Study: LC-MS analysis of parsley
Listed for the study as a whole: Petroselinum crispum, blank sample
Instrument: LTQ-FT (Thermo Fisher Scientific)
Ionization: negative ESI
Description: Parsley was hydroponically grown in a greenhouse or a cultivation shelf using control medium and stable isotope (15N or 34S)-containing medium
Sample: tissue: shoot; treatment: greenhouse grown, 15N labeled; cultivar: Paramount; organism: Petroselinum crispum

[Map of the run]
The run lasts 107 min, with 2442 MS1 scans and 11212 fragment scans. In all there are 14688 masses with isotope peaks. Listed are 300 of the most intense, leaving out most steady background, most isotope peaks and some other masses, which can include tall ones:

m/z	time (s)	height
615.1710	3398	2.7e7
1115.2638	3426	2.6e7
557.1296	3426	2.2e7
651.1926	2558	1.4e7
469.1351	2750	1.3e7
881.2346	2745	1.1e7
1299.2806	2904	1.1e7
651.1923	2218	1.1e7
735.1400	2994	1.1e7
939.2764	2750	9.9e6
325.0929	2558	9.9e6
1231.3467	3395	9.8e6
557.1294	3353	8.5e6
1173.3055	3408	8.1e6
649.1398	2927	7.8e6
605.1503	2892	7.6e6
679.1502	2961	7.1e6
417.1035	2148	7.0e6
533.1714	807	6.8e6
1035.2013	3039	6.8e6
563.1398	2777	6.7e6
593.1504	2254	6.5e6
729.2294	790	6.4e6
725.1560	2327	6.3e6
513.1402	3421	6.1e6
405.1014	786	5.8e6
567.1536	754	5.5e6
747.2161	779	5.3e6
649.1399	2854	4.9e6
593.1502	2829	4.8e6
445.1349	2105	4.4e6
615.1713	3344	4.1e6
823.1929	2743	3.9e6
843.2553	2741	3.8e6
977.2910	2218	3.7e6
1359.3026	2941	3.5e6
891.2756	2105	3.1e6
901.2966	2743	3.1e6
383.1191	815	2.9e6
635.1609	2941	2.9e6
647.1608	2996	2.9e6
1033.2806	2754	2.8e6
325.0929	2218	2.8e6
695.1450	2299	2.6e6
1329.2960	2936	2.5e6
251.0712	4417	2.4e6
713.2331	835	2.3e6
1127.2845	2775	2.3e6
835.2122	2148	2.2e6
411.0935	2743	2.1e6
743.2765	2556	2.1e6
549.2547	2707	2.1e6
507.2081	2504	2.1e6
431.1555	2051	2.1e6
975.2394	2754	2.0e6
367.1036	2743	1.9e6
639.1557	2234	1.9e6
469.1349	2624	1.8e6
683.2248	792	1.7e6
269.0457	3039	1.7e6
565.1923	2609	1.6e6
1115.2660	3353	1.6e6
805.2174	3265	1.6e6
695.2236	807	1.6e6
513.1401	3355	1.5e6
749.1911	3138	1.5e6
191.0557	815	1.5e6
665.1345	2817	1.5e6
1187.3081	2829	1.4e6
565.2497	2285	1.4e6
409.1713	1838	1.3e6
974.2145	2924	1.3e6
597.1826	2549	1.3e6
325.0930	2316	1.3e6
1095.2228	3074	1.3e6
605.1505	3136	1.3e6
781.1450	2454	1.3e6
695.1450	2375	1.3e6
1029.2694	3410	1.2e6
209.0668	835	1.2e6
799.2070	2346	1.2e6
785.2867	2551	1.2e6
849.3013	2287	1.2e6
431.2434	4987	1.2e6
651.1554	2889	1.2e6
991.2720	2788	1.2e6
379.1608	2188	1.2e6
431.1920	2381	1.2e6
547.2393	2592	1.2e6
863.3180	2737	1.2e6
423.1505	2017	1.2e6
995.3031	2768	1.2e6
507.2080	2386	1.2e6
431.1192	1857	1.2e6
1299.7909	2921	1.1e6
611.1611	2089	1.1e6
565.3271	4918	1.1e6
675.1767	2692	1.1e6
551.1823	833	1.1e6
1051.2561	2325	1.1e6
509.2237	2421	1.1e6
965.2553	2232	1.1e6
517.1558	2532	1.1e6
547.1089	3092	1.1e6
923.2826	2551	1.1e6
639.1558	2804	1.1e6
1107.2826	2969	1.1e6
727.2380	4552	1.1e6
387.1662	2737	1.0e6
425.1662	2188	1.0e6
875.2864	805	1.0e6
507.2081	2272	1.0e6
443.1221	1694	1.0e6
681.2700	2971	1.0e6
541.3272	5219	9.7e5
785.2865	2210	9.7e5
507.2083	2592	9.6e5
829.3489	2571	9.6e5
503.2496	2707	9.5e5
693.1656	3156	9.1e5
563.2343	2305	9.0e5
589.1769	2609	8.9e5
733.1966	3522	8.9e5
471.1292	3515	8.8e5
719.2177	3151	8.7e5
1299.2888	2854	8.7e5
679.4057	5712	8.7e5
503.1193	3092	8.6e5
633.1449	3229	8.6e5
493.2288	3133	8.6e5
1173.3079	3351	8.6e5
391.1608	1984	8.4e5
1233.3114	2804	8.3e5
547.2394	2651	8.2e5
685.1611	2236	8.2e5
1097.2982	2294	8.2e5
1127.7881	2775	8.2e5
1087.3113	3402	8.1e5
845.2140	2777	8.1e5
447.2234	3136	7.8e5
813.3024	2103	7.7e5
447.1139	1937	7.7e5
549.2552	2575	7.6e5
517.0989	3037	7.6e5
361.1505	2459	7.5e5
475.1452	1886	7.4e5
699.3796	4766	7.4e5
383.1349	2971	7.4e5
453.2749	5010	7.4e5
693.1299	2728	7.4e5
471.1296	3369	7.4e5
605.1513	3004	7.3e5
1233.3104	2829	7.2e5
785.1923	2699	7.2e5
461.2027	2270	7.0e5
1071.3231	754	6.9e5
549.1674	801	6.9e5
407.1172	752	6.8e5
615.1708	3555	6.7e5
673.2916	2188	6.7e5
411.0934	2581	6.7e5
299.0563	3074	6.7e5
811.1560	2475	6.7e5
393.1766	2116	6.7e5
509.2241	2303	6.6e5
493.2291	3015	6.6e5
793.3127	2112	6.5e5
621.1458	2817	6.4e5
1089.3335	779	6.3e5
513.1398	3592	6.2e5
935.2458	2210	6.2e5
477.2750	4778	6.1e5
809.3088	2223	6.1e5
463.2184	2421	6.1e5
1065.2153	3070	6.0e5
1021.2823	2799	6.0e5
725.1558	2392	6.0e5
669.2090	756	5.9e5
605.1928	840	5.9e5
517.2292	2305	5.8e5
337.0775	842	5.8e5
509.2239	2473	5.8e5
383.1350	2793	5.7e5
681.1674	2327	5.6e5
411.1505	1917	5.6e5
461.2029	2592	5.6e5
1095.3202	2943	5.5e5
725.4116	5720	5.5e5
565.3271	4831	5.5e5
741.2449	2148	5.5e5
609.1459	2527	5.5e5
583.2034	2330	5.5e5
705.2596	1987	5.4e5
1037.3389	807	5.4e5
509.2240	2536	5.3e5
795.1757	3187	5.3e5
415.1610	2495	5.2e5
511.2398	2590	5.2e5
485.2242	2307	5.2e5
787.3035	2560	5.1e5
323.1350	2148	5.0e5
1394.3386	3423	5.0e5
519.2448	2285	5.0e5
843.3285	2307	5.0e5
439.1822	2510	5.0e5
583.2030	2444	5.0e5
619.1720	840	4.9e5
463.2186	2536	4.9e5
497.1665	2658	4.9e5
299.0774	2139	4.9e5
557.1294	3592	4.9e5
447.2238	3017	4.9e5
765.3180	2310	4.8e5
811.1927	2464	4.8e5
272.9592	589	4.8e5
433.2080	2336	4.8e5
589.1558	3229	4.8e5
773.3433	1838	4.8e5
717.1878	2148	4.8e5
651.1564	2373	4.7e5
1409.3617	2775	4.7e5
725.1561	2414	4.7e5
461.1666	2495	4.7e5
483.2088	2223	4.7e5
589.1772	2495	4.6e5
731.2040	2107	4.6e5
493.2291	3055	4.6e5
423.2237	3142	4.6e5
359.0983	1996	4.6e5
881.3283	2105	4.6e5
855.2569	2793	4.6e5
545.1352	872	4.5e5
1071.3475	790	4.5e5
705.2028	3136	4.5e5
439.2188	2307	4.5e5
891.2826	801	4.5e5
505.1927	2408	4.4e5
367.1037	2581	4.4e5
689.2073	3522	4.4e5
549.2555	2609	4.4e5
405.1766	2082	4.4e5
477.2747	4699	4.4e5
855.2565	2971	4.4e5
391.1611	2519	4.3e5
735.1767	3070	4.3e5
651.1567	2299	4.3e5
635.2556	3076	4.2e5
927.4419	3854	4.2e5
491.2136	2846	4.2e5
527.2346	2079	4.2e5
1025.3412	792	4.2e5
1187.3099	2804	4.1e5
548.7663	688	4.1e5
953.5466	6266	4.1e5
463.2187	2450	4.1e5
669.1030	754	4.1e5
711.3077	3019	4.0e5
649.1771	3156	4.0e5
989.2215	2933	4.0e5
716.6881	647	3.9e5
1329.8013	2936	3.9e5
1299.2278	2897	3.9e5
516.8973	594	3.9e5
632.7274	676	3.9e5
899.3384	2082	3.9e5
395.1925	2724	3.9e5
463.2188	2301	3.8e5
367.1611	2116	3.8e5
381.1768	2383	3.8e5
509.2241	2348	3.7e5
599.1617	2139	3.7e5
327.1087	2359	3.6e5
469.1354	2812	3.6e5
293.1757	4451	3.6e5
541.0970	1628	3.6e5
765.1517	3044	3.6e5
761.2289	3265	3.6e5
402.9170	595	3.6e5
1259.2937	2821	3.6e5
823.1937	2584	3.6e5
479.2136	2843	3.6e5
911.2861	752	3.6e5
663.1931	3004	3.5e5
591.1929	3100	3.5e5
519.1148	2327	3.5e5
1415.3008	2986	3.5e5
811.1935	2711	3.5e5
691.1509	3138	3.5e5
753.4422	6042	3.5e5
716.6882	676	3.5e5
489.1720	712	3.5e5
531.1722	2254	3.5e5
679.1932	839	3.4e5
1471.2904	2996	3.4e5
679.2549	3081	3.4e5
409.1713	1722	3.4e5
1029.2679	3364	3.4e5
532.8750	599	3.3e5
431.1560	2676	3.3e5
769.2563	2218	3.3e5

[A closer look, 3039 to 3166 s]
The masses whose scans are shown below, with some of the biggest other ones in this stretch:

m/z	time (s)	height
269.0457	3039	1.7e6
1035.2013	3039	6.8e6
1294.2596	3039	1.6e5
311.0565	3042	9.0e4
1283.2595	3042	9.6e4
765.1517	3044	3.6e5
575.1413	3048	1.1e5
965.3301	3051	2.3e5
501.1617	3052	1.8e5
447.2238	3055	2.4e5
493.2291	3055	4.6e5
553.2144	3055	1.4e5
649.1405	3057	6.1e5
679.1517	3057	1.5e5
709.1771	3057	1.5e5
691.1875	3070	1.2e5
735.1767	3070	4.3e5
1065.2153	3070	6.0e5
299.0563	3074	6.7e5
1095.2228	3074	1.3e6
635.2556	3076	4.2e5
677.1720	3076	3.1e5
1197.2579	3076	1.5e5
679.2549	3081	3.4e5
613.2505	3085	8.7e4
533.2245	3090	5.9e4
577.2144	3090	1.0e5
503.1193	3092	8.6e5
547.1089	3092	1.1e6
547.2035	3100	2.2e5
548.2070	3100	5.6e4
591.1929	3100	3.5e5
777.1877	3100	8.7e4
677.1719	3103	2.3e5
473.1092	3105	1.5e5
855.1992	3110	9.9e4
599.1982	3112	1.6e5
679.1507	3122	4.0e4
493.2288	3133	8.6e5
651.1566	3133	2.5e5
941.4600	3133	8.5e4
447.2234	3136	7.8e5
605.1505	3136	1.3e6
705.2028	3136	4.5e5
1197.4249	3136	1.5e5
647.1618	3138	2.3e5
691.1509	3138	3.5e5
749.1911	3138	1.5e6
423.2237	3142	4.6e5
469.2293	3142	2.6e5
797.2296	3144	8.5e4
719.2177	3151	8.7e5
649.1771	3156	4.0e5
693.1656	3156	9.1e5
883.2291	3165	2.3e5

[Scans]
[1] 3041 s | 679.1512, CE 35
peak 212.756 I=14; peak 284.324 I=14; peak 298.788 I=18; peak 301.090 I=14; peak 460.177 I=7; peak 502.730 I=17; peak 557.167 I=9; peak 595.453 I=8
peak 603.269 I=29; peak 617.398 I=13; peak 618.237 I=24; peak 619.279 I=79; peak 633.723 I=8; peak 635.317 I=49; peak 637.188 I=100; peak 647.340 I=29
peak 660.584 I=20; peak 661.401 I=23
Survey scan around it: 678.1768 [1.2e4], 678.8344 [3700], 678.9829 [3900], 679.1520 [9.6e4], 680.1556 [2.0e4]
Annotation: Tentative composition C30H31O18-. This scan alone may not settle the call. Much of the strong signal is not assigned to this ion.

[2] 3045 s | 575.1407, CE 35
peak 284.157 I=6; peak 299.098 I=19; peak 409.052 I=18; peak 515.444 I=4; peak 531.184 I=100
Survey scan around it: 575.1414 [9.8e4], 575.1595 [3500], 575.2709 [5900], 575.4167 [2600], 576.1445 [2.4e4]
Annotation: Tentative composition C27H27O14-. Much of the strong signal is not assigned to this ion.

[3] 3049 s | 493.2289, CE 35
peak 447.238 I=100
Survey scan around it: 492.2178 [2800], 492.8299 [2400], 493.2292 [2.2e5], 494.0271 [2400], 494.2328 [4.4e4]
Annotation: Tentative composition C22H37O12-. This ion alone may not settle the call. Much of the strong signal is not assigned to this ion.

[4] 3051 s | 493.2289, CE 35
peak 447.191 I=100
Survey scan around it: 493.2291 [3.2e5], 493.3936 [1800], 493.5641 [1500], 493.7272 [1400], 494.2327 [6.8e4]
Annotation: Tentative composition C22H37O12-. This ion alone may not settle the call.

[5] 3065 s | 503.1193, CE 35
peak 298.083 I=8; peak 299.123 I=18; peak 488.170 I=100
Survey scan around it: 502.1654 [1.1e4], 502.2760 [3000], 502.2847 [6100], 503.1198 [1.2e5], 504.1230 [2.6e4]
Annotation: Tentative composition C24H23O12-. This scan alone may not settle the call. Much of the strong signal is not assigned to this ion.

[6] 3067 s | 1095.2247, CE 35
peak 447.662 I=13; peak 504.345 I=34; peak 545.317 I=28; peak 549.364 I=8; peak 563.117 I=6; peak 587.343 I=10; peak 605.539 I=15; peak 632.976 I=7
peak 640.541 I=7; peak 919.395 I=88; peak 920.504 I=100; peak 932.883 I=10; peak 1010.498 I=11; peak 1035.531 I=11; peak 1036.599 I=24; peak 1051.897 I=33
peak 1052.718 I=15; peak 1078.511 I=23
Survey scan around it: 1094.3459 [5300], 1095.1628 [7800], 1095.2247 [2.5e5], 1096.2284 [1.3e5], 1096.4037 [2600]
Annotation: Tentative composition C50H47O28-. Much of the strong signal is not assigned to this ion.

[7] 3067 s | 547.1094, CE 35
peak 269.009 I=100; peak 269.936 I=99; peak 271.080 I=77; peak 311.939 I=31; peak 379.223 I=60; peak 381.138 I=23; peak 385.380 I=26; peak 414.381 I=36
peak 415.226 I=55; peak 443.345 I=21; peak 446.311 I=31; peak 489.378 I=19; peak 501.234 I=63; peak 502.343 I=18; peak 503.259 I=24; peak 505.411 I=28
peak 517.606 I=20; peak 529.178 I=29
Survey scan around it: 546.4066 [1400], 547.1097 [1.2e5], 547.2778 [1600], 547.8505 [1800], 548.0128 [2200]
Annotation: Tentative composition C25H23O14-. Much of the strong signal is not assigned to this ion.

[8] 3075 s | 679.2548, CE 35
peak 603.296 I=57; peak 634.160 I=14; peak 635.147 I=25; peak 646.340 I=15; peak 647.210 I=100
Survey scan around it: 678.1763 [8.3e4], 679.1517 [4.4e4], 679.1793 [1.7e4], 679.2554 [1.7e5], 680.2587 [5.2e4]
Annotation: Candidate ion formulas, none certain: C36H38F3N4O4S-, score 0.13.

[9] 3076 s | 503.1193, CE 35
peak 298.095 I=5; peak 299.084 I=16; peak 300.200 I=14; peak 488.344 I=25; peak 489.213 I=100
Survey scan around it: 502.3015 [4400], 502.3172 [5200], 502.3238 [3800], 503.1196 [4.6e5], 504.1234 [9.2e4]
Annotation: Tentative composition C24H23O12-. This scan alone may not settle the call. Much of the strong signal is not assigned to this ion.

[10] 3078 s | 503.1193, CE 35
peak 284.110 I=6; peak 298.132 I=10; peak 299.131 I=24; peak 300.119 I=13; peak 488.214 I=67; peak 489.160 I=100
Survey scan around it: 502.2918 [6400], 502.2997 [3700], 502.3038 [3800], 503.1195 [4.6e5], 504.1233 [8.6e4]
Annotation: Tentative composition C24H23O12-. This scan alone may not settle the call. Much of the strong signal is not assigned to this ion.

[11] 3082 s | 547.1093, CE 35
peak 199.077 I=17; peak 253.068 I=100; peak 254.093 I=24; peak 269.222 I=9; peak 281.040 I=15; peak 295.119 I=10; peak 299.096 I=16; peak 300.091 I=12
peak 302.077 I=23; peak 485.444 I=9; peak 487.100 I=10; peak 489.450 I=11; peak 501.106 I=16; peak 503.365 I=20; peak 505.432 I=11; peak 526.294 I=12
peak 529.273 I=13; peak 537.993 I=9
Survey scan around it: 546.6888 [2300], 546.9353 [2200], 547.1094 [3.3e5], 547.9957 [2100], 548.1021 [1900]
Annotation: Tentative composition C25H23O14-. This scan alone may not settle the call.

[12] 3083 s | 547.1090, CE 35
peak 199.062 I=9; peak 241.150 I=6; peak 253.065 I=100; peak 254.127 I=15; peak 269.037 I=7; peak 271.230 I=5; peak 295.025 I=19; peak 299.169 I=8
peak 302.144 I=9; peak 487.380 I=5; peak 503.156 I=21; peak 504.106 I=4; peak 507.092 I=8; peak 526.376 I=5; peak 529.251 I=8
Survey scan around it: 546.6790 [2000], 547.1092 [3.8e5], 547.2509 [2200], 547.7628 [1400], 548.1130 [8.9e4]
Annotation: Tentative composition C25H23O14-. This scan alone may not settle the call. (p = 0.76)

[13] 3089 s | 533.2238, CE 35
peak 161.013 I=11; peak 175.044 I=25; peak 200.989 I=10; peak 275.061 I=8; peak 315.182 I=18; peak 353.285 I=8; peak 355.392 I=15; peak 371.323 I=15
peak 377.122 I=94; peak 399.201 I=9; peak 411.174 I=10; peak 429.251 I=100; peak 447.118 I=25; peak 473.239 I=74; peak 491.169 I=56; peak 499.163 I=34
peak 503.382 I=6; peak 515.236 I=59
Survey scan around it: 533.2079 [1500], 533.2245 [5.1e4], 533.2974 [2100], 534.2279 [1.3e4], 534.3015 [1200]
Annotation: Tentative composition C24H37O13-. Much of the strong signal is not assigned to this ion.

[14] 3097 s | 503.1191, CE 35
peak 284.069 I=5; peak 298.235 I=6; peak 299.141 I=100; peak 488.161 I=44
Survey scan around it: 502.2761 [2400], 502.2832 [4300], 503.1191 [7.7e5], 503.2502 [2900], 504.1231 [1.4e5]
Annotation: Tentative composition C24H23O12-. This scan alone may not settle the call. Much of the strong signal is not assigned to this ion.

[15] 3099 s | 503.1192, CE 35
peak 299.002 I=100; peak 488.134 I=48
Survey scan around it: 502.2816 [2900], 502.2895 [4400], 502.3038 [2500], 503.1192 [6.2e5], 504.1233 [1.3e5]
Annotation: Tentative composition C24H23O12-. This scan alone may not settle the call.

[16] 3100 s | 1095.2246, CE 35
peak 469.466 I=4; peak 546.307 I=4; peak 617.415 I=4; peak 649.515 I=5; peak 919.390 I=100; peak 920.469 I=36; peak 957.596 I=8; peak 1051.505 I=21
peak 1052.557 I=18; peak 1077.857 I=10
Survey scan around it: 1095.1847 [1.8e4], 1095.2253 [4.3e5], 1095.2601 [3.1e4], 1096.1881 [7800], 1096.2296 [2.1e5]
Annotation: Tentative composition C50H47O28-. Much of the strong signal is not assigned to this ion.

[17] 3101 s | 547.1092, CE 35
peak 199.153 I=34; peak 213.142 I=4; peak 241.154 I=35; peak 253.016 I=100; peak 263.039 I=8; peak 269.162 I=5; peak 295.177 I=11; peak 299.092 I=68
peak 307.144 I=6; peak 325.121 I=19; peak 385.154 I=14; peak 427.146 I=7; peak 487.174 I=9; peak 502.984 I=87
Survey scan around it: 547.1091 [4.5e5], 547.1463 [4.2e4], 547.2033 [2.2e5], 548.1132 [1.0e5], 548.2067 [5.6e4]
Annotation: Tentative composition C25H23O14-. This scan alone may not settle the call.

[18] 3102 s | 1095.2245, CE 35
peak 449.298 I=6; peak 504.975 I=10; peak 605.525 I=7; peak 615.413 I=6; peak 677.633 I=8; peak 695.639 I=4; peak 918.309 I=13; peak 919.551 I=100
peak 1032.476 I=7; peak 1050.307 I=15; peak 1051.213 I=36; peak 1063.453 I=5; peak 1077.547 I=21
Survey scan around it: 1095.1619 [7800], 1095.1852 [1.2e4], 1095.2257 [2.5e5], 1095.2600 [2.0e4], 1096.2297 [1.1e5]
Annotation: Tentative composition C50H47O28-. Much of the strong signal is not assigned to this ion.

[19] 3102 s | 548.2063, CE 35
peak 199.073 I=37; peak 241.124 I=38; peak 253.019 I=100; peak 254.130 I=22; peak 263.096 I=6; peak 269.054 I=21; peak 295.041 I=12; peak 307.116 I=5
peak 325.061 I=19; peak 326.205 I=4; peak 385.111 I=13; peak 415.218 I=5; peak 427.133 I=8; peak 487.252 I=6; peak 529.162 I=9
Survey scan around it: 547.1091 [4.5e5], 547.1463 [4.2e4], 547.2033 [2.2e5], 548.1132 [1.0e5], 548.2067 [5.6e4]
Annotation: Candidate ion formulas, none certain: C26H34N3O8S-, score 0.20. The spectrum may be mixed.

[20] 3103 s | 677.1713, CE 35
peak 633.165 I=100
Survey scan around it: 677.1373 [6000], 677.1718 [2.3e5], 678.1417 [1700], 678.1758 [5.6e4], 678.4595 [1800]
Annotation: Candidate ion formulas, none certain: C39H28F3N2O4S-, score 0.24.

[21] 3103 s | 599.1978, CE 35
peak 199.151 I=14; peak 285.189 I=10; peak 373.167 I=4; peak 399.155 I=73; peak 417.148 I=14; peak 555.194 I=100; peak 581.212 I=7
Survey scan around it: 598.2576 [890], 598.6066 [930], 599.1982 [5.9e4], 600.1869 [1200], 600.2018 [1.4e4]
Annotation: Tentative composition C27H35O15-. This scan alone may not settle the call. Much of the strong signal is not assigned to this ion.

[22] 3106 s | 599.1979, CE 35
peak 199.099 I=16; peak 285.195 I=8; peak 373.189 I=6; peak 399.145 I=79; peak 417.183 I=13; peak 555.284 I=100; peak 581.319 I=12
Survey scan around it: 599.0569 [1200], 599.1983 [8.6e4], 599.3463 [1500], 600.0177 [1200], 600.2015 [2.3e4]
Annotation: Tentative composition C27H35O15-. This scan alone may not settle the call. Much of the strong signal is not assigned to this ion.

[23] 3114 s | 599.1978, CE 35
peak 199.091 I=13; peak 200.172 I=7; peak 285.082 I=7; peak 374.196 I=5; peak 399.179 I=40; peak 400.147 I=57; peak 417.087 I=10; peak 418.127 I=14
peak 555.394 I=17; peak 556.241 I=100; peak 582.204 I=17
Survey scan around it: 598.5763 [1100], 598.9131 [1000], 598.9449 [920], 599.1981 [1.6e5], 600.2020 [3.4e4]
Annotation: Tentative composition C27H35O15-. This scan alone may not settle the call. Much of the strong signal is not assigned to this ion.

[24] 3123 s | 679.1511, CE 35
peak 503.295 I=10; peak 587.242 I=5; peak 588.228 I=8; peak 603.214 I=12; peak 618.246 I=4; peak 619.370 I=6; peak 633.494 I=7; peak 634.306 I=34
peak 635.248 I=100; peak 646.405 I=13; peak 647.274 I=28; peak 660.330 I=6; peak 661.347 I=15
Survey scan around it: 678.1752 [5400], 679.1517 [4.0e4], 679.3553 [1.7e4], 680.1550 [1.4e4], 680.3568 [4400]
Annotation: Tentative composition C30H31O18-. Much of the strong signal is not assigned to this ion.

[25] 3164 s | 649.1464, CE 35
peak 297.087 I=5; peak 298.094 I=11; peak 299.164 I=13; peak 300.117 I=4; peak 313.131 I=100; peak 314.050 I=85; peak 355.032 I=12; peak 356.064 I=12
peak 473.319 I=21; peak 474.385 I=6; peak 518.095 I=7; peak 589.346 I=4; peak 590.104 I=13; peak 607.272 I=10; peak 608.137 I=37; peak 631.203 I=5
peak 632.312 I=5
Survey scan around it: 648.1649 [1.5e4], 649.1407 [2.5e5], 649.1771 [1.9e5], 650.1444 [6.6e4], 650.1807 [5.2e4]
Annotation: No confident match or formula.

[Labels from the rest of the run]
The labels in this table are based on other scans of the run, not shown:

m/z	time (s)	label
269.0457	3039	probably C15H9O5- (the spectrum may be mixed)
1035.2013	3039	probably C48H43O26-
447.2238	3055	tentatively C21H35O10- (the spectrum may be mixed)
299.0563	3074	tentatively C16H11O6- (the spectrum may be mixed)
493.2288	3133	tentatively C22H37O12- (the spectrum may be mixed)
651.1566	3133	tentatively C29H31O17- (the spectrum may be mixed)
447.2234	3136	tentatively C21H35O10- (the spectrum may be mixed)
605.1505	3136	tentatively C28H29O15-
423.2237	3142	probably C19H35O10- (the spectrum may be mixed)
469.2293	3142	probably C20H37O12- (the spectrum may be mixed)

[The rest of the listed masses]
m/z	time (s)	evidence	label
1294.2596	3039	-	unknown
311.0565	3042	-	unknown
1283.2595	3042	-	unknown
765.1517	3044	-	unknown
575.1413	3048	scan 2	tentatively C27H27O14- (the spectrum may be mixed)
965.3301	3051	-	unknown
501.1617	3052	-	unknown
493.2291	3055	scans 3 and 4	tentatively C22H37O12- (the spectrum may be mixed)
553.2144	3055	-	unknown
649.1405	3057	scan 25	unknown
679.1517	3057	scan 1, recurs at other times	tentatively C30H31O18- (the spectrum may be mixed) (perhaps background, or a peak's tail)
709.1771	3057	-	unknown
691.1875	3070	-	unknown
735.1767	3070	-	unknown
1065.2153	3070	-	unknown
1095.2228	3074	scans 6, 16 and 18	tentatively C50H47O28- (the spectrum may be mixed)
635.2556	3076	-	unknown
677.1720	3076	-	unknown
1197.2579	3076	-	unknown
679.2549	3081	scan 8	unknown
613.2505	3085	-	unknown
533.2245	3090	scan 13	tentatively C24H37O13- (the spectrum may be mixed)
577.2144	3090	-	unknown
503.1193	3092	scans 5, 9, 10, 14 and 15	tentatively C24H23O12- (the spectrum may be mixed)
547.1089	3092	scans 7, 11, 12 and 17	tentatively C25H23O14- (the spectrum may be mixed)
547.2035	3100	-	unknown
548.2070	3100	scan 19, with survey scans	probably an isotope peak of 547.2035
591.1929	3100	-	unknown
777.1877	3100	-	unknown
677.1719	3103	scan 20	unknown
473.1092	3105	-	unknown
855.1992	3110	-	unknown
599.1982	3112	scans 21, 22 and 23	tentatively C27H35O15- (the spectrum may be mixed)
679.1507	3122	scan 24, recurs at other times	tentatively C30H31O18- (the spectrum may be mixed) (perhaps background, or a peak's tail)
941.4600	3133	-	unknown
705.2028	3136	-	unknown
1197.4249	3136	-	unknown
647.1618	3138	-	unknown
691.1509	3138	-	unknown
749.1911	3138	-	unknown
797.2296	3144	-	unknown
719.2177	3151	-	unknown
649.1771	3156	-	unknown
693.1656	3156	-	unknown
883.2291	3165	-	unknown